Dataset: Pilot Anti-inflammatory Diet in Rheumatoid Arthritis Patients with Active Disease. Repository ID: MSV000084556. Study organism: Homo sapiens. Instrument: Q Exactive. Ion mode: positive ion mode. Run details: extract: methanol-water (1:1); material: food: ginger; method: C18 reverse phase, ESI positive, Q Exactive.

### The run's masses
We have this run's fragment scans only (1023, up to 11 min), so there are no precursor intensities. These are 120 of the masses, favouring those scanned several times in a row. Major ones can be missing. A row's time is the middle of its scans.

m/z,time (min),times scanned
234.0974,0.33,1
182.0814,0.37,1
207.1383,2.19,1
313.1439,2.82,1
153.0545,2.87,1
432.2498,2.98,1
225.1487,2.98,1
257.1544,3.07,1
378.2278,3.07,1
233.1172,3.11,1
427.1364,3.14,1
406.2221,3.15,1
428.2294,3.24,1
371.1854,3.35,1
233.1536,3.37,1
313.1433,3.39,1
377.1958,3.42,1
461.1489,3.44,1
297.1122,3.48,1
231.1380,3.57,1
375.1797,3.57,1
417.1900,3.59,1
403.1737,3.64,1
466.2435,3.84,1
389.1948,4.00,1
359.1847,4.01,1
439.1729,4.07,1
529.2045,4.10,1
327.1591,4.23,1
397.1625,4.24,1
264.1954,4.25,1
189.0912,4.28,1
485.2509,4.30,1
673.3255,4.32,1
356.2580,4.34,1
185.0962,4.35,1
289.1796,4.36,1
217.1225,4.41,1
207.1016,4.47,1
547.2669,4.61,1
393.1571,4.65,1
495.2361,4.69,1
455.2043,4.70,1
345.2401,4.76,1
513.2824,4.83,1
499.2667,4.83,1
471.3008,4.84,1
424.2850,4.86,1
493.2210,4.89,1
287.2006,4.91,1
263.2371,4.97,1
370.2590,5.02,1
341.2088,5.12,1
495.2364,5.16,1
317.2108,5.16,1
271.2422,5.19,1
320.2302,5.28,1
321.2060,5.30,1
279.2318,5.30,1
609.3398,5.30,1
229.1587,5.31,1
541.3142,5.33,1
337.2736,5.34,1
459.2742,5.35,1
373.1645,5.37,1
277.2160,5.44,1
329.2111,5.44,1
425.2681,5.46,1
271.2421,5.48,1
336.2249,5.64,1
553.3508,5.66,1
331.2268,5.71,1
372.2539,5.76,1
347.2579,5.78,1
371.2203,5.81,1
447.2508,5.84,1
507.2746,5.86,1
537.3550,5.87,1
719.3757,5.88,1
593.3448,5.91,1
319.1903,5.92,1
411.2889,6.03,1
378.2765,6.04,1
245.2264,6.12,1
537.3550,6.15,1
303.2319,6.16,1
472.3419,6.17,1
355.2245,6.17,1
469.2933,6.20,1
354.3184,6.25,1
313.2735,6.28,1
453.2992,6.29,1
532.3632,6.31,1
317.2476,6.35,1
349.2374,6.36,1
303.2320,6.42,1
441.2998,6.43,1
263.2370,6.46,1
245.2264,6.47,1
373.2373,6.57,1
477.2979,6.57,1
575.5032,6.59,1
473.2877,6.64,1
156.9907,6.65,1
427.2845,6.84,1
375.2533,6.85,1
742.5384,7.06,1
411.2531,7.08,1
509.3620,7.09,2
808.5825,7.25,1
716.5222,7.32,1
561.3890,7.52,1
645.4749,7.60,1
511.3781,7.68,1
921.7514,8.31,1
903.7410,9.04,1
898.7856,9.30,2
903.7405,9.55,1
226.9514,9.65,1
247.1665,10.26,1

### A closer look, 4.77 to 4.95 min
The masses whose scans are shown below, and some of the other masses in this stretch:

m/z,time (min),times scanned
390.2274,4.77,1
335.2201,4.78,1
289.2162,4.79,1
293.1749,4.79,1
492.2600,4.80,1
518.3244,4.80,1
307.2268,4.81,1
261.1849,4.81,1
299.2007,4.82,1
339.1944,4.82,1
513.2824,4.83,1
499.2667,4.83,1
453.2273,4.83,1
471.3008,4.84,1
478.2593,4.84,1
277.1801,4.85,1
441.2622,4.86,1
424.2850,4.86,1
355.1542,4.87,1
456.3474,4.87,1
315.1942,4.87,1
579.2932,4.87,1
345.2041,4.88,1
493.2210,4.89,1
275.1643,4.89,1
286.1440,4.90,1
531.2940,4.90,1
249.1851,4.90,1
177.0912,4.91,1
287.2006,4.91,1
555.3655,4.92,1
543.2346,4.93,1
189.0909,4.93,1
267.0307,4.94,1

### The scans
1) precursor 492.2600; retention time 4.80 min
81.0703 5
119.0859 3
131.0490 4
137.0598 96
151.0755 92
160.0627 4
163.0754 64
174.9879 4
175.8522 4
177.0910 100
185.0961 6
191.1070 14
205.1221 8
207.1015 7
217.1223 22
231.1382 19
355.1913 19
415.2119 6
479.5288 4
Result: Best ion formula, uncertain: C26H38NO8+. Confidence 0.74.
Peak assignments:
  81.0703: C6H9+
  131.0490: C9H7O+
  151.0755: C9H11O2+
  163.0754: C10H11O2+
  177.0910: C11H13O2+
  185.0961: C13H13O+
  191.1070: C12H15O2+
  205.1221: C13H17O2+
  207.1015: C12H15O3+
  217.1223: C14H17O2+
  231.1382: C15H19O2+
  355.1913: C22H27O4+
  415.2119: C24H31O6+

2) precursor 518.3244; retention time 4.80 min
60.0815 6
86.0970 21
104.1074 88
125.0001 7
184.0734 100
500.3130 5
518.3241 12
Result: Fragments are those of a lysophosphatidylcholine. Mass fits LPC 18:3, C26H48NO7P, as [M+H]+.
Peak assignments:
  60.0815: C3H10N+
  86.0970: C5H12N+
  104.1074: C5H14NO+
  125.0001: C2H6O4P+
  184.0734: C5H15NO4P+
  500.3130: C26H47NO6P+
  518.3241: C26H49NO7P+ precursor

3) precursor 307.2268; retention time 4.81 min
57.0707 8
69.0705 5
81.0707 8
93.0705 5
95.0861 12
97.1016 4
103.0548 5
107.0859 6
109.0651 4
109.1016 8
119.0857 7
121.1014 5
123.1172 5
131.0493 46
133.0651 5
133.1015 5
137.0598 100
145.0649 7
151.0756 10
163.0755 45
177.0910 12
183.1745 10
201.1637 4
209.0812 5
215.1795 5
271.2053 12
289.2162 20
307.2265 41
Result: Ion formula C19H31O3+; adduct and structure open. Confidence 0.99.
Peak assignments:
  57.0707: C4H9+
  69.0705: C5H9+
  81.0707: C6H9+
  93.0705: C7H9+
  95.0861: C7H11+
  97.1016: C7H13+
  103.0548: C8H7+
  107.0859: C8H11+
  109.0651: C7H9O+
  109.1016: C8H13+
  119.0857: C9H11+
  121.1014: C9H13+
  123.1172: C9H15+
  131.0493: C9H7O+
  133.0651: C9H9O+
  133.1015: C10H13+
  145.0649: C10H9O+
  151.0756: C9H11O2+
  163.0755: C10H11O2+
  177.0910: C11H13O2+
  183.1745: C12H23O+
  201.1637: C15H21+
  215.1795: C16H23+
  271.2053: C19H27O+
  289.2162: C19H29O2+
  307.2265: C19H31O3+ precursor

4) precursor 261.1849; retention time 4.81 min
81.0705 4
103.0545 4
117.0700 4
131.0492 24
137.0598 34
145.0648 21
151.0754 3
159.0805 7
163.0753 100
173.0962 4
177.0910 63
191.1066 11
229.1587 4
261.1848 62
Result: Ion formula C17H25O2+; adduct and structure open. Confidence 1.00. Class: Phenols.
Peak assignments:
  117.0700: C9H9+
  131.0492: C9H7O+
  145.0648: C10H9O+
  159.0805: C11H11O+
  163.0753: C10H11O2+
  173.0962: C12H13O+
  177.0910: C11H13O2+
  191.1066: C12H15O2+
  229.1587: C16H21O+
  261.1848: C17H25O2+ precursor

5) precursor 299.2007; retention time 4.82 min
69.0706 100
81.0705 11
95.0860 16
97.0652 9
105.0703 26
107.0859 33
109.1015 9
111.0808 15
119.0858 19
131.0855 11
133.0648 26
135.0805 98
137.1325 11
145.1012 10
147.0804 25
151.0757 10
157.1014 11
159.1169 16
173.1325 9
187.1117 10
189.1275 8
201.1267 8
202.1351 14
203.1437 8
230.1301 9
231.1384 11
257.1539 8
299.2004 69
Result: Ion formula C20H27O2+; adduct and structure open. Confidence 0.99.
Peak assignments:
  69.0706: C5H9+
  81.0705: C6H9+
  95.0860: C7H11+
  97.0652: C6H9O+
  105.0703: C8H9+
  107.0859: C8H11+
  109.1015: C8H13+
  111.0808: C7H11O+
  119.0858: C9H11+
  131.0855: C10H11+
  133.0648: C9H9O+
  135.0805: C9H11O+
  137.1325: C10H17+
  145.1012: C11H13+
  147.0804: C10H11O+
  151.0757: C9H11O2+
  157.1014: C12H13+
  159.1169: C12H15+
  173.1325: C13H17+
  187.1117: C13H15O+
  189.1275: C13H17O+
  202.1351: C14H18O+•
  203.1437: C14H19O+
  231.1384: C15H19O2+
  257.1539: C17H21O2+
  299.2004: C20H27O2+ precursor

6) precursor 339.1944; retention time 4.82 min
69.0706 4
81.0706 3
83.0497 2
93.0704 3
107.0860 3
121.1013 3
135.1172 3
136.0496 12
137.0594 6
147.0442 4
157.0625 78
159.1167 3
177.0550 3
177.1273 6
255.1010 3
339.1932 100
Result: Candidate ion formulas, none certain: C20H28NaO3+, score 0.11.

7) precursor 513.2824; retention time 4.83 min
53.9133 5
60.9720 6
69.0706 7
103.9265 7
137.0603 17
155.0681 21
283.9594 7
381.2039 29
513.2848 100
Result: Best ion formula, uncertain: C28H42NaO7+. Confidence 0.71.
Peak assignments:
  69.0706: C5H9+
  155.0681: C6H12NaO3+
  381.2039: C22H30NaO4+
  513.2848: C28H42NaO7+ precursor

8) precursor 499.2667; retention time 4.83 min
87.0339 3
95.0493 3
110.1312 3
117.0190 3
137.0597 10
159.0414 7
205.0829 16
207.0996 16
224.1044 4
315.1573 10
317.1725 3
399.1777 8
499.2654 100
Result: Best ion formula, uncertain: C27H40NaO7+. Confidence 0.55.
Peak assignments:
  95.0493: C6H7O+
  117.0190: C4H5O4+
  159.0414: C8H8NaO2+
  207.0996: C10H16NaO3+
  224.1044: C12H16O4+•
  315.1573: C17H24NaO4+
  317.1725: C17H26NaO4+
  399.1777: C21H28NaO6+
  499.2654: C27H40NaO7+ precursor

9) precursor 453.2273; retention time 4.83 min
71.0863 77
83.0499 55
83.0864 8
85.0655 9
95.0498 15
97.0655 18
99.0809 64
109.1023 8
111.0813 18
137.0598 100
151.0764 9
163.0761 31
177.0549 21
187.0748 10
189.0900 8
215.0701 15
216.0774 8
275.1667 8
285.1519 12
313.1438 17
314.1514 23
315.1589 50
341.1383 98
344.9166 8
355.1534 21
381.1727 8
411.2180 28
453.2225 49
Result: Best ion formula, uncertain: C27H33O6+. Confidence 0.82.
Peak assignments:
  71.0863: C5H11+
  83.0499: C5H7O+
  83.0864: C6H11+
  85.0655: C5H9O+
  95.0498: C6H7O+
  97.0655: C6H9O+
  99.0809: C6H11O+
  109.1023: C8H13+
  111.0813: C7H11O+
  151.0764: C9H11O2+
  163.0761: C10H11O2+
  177.0549: C10H9O3+
  187.0748: C12H11O2+
  215.0701: C13H11O3+
  313.1438: C19H21O4+
  314.1514: C19H22O4+•
  315.1589: C19H23O4+
  341.1383: C20H21O5+
  355.1534: C21H23O5+
  411.2180: C25H31O5+

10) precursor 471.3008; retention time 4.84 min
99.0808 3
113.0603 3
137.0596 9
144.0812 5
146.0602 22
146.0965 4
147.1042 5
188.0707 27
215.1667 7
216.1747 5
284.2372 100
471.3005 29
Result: Candidate ion formulas, none certain: C31H39N2O2+, score 0.68. The first would be C31H38N2O2 as [M+H]+. Under C31H39N2O2+: assigned ions: 284.2372 C20H30N+, 216.1747 C15H22N+, 188.0707 C11H10NO2+, 146.0965 C10H12N+, 146.0602 C9H8NO+, 144.0812 C10H10N+.

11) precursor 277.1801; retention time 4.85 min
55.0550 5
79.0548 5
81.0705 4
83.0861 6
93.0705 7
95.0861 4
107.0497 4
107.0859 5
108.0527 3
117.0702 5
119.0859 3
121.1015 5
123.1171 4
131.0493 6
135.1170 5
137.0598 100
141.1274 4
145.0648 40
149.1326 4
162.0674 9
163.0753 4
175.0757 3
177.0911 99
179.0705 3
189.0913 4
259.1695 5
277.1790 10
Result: Ion formula C17H25O3+; adduct and structure open. Confidence 1.00.
Peak assignments:
  55.0550: C4H7+
  79.0548: C6H7+
  83.0861: C6H11+
  93.0705: C7H9+
  107.0859: C8H11+
  117.0702: C9H9+
  121.1015: C9H13+
  123.1171: C9H15+
  131.0493: C9H7O+
  135.1170: C10H15+
  141.1274: C9H17O+
  145.0648: C10H9O+
  149.1326: C11H17+
  163.0753: C10H11O2+
  177.0911: C11H13O2+
  259.1695: C17H23O2+
  277.1790: C17H25O3+ precursor

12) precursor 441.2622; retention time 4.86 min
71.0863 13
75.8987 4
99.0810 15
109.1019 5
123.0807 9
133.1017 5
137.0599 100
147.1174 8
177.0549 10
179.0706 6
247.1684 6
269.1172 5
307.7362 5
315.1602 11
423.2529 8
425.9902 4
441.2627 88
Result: Best ion formula, uncertain: C27H37O5+. Confidence 0.51.
Peak assignments:
  71.0863: C5H11+
  99.0810: C6H11O+
  109.1019: C8H13+
  123.0807: C8H11O+
  133.1017: C10H13+
  147.1174: C11H15+
  177.0549: C10H9O3+
  179.0706: C10H11O3+
  269.1172: C17H17O3+
  315.1602: C19H23O4+
  423.2529: C27H35O4+
  441.2627: C27H37O5+ precursor

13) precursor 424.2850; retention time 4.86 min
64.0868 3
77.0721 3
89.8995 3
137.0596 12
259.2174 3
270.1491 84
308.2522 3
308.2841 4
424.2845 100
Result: Best ion formula, uncertain: C27H38NO3+. Confidence 0.71.
Peak assignments:
  270.1491: C17H20NO2+
  424.2845: C27H38NO3+ precursor

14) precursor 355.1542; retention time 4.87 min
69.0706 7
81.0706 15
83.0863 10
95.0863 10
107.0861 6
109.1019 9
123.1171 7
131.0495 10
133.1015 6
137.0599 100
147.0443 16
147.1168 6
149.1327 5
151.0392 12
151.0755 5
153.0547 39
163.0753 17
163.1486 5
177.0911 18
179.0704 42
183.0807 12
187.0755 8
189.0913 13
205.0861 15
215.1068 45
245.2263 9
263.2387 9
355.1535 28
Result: Ion formula C21H23O5+; adduct and structure open. Confidence 0.99.
Peak assignments:
  69.0706: C5H9+
  81.0706: C6H9+
  83.0863: C6H11+
  95.0863: C7H11+
  107.0861: C8H11+
  109.1019: C8H13+
  123.1171: C9H15+
  131.0495: C9H7O+
  133.1015: C10H13+
  147.0443: C9H7O2+
  147.1168: C11H15+
  149.1327: C11H17+
  151.0392: C8H7O3+
  151.0755: C9H11O2+
  153.0547: C8H9O3+
  163.0753: C10H11O2+
  177.0911: C11H13O2+
  179.0704: C10H11O3+
  183.0807: C13H11O+
  187.0755: C12H11O2+
  189.0913: C12H13O2+
  205.0861: C12H13O3+
  215.1068: C14H15O2+
  355.1535: C21H23O5+ precursor

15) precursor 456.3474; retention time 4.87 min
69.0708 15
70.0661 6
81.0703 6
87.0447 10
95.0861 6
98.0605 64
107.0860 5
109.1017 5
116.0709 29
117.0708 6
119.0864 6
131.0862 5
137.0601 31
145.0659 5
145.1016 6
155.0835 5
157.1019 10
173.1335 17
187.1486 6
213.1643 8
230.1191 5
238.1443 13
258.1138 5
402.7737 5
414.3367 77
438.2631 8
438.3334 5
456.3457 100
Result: Ion formula C29H46NO3+; adduct and structure open. Confidence 0.94.
Peak assignments:
  69.0708: C5H9+
  70.0661: C4H8N+
  81.0703: C6H9+
  87.0447: C4H7O2+
  95.0861: C7H11+
  98.0605: C5H8NO+
  107.0860: C8H11+
  109.1017: C8H13+
  116.0709: C5H10NO2+
  117.0708: C9H9+
  119.0864: C9H11+
  131.0862: C10H11+
  145.0659: C10H9O+
  145.1016: C11H13+
  157.1019: C12H13+
  173.1335: C13H17+
  187.1486: C14H19+
  213.1643: C16H21+
  238.1443: C13H20NO3+
  258.1138: C15H16NO3+
  414.3367: C27H44NO2+
  456.3457: C29H46NO3+ precursor

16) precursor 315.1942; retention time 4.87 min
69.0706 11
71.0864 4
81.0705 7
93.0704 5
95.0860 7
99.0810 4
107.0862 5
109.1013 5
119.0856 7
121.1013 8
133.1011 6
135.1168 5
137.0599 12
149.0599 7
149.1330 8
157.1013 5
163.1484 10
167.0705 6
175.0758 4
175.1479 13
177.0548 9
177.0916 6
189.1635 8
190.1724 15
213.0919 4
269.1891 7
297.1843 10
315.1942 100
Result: Mass differences fit H2O to 297.1843, CH2O2 to 269.1891. Fragments with one fitting formula: 163.1484 C12H19+, 157.1013 C12H13+, 149.1330 C11H17+, 135.1168 C10H15+, 133.1011 C10H13+, 121.1013 C9H13+, 119.0856 C9H11+, 109.1013 C8H13+, 107.0862 C8H11+, 99.0810 C6H11O+, 95.0860 C7H11+, 93.0704 C7H9+, 81.0705 C6H9+.

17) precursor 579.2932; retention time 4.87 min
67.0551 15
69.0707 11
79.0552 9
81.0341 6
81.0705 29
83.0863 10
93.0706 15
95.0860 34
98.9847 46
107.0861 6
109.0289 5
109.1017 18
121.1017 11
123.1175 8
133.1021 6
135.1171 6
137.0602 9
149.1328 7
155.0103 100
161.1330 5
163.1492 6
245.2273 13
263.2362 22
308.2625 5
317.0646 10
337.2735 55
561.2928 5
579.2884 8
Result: Best ion formula, uncertain: C27H48O11P+. Confidence 0.81. Class: Glycerophospholipids.
Peak assignments:
  67.0551: C5H7+
  69.0707: C5H9+
  79.0552: C6H7+
  81.0341: C5H5O+
  81.0705: C6H9+
  83.0863: C6H11+
  93.0706: C7H9+
  95.0860: C7H11+
  98.9847: H4O4P+
  107.0861: C8H11+
  109.0289: C6H5O2+
  109.1017: C8H13+
  121.1017: C9H13+
  123.1175: C9H15+
  133.1021: C10H13+
  135.1171: C10H15+
  149.1328: C11H17+
  155.0103: C3H8O5P+
  161.1330: C12H17+
  163.1492: C12H19+
  245.2273: C18H29+
  317.0646: C9H18O10P+
  337.2735: C21H37O3+
  579.2884: C27H48O11P+ precursor

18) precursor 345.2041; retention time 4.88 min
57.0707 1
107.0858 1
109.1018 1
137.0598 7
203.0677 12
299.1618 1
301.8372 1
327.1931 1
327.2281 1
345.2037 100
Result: C19H30NaO4+; most likely C19H30O4 as [M+Na]+. No structure assigned. Confidence 0.98. Class: Phenols.
Peak assignments:
  57.0707: C4H9+
  107.0858: C8H11+
  109.1018: C8H13+
  203.0677: C10H12NaO3+
  299.1618: C17H24NaO3+
  327.1931: C19H28NaO3+
  345.2037: C19H30NaO4+ precursor
Chance of each structure for C19H30O4 [M+Na]+:
  3-hydroxy-1-(4-hydroxy-3-methoxyphenyl)dodecan-5-one, CCCCCCCC(=O)CC(O)CCc1ccc(O)c(OC)c1 (in silico), p=0.14
  CCCCCCCC(=O)CC(O)CCc1ccc(OC)c(O)c1 (in silico), p=0.03
  not listed, p=0.83

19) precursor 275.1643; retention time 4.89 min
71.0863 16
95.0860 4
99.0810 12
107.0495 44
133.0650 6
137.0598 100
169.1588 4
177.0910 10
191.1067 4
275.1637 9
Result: Ion formula C17H23O3+; adduct and structure open. Confidence 0.99. Class: Phenols.
Peak assignments:
  71.0863: C5H11+
  99.0810: C6H11O+
  107.0495: C7H7O+
  133.0650: C9H9O+
  177.0910: C11H13O2+
  275.1637: C17H23O3+ precursor

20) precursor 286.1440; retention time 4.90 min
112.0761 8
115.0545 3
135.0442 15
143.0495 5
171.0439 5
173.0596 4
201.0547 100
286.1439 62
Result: [M+H]+ of Piperine (C17H19NO3); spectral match. C(=CC=CC(=O)N1CCCCC1)c1ccc2c(c1)OCO2 No standard was run, so an isomer is possible. (Alkaloids and derivatives).
Peak assignments:
  112.0761: C6H10NO+ (*C(=O)N1CCCCC1)
  115.0545: C9H7+
  135.0442: C8H7O2+
  143.0495: C10H7O+
  171.0439: C11H7O2+
  173.0596: C11H9O2+ (*C=CC=Cc1ccc2c(c1)OCO2)
  201.0547: C12H9O3+ (*C(=O)C=CC=Cc1ccc2c(c1)OCO2)
  286.1439: C17H20NO3+ precursor

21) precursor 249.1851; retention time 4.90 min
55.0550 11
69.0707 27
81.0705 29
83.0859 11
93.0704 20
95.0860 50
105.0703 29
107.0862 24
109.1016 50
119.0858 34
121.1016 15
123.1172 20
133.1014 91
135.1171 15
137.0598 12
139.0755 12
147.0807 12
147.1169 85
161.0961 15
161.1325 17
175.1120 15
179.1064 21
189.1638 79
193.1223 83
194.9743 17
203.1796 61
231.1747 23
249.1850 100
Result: Ion formula C16H25O2+; adduct and structure open. Confidence 1.00.
Peak assignments:
  55.0550: C4H7+
  69.0707: C5H9+
  81.0705: C6H9+
  83.0859: C6H11+
  93.0704: C7H9+
  95.0860: C7H11+
  105.0703: C8H9+
  107.0862: C8H11+
  109.1016: C8H13+
  119.0858: C9H11+
  121.1016: C9H13+
  123.1172: C9H15+
  133.1014: C10H13+
  135.1171: C10H15+
  139.0755: C8H11O2+
  147.0807: C10H11O+
  147.1169: C11H15+
  161.0961: C11H13O+
  161.1325: C12H17+
  175.1120: C12H15O+
  179.1064: C11H15O2+
  189.1638: C14H21+
  193.1223: C12H17O2+
  203.1796: C15H23+
  231.1747: C16H23O+
  249.1850: C16H25O2+ precursor

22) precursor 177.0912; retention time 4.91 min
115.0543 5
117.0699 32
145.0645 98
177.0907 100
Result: Ion formula C11H13O2+; adduct and structure open. May be an in-source fragment. Confidence 1.00.
Peak assignments:
  115.0543: C9H7+
  117.0699: C9H9+
  145.0645: C10H9O+
  177.0907: C11H13O2+ precursor

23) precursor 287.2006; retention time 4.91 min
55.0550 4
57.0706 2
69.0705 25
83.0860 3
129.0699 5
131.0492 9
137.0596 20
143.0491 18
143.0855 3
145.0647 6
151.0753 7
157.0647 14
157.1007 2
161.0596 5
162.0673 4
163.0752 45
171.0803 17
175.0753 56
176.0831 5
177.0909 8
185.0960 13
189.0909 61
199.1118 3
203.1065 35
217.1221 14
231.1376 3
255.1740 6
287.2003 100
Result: Likely [8]-Shogaol, CCCCCCCC=CC(=O)CCc1ccc(O)c(OC)c1 (C19H28O3, [M+H-H2O]+). Confidence 0.70.
Peak assignments:
  55.0550: C4H7+
  69.0705: C5H9+
  83.0860: C6H11+
  129.0699: C10H9+
  131.0492: C9H7O+
  143.0491: C10H7O+
  143.0855: C11H11+
  145.0647: C10H9O+
  151.0753: C9H11O2+ (*CCc1ccc(O)c(OC)c1)
  157.0647: C11H9O+
  161.0596: C10H9O2+
  163.0752: C10H11O2+
  171.0803: C12H11O+
  175.0753: C11H11O2+
  177.0909: C11H13O2+
  185.0960: C13H13O+
  189.0909: C12H13O2+
  199.1118: C14H15O+
  203.1065: C13H15O2+
  217.1221: C14H17O2+
  231.1376: C15H19O2+
  255.1740: C18H23O+
  287.2003: C19H27O2+ precursor
Chance of each structure for C19H28O3 [M+H-H2O]+:
  [8]-Shogaol, CCCCCCCC=CC(=O)CCc1ccc(O)c(OC)c1, p=0.70
  1-(4-hydroxy-3-methoxyphenyl)dodec-2-en-4-one, CCCCCCCCC(=O)C=CCc1ccc(O)c(OC)c1, p=0.03
  not listed, p=0.27

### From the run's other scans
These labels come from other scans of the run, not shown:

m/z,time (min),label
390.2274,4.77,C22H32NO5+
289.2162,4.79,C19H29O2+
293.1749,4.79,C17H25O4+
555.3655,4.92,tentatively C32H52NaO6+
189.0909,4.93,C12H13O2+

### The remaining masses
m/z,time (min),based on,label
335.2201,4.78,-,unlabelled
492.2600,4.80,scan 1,tentatively C26H38NO8+
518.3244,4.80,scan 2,"LPC 18:3, C26H48NO7P [M+H]+"
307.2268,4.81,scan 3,C19H31O3+
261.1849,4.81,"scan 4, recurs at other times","C17H25O2+ (perhaps background, or a peak's tail)"
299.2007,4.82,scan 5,C20H27O2+
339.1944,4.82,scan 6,unlabelled
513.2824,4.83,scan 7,tentatively C28H42NaO7+
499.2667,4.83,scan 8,tentatively C27H40NaO7+
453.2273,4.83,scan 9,tentatively C27H33O6+
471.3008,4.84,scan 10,unlabelled
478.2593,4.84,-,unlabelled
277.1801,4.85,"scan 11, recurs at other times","C17H25O3+ (perhaps background, or a peak's tail)"
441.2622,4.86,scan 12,tentatively C27H37O5+
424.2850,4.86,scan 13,tentatively C27H38NO3+
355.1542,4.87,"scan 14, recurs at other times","C21H23O5+ (perhaps background, or a peak's tail)"
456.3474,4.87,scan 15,C29H46NO3+
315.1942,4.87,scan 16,unlabelled
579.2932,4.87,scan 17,tentatively C27H48O11P+
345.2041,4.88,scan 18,probably C19H30O4 [M+Na]+
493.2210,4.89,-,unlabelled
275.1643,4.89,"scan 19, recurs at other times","C17H23O3+ (perhaps background, or a peak's tail)"
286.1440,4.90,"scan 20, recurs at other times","putatively Piperine, C17H19NO3 [M+H]+ (perhaps background, or a peak's tail)"
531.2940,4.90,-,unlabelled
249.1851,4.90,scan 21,C16H25O2+
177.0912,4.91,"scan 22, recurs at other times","C11H13O2+ (perhaps background, or a peak's tail)"
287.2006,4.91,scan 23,"likely [8]-Shogaol, C19H28O3 [M+H-H2O]+"
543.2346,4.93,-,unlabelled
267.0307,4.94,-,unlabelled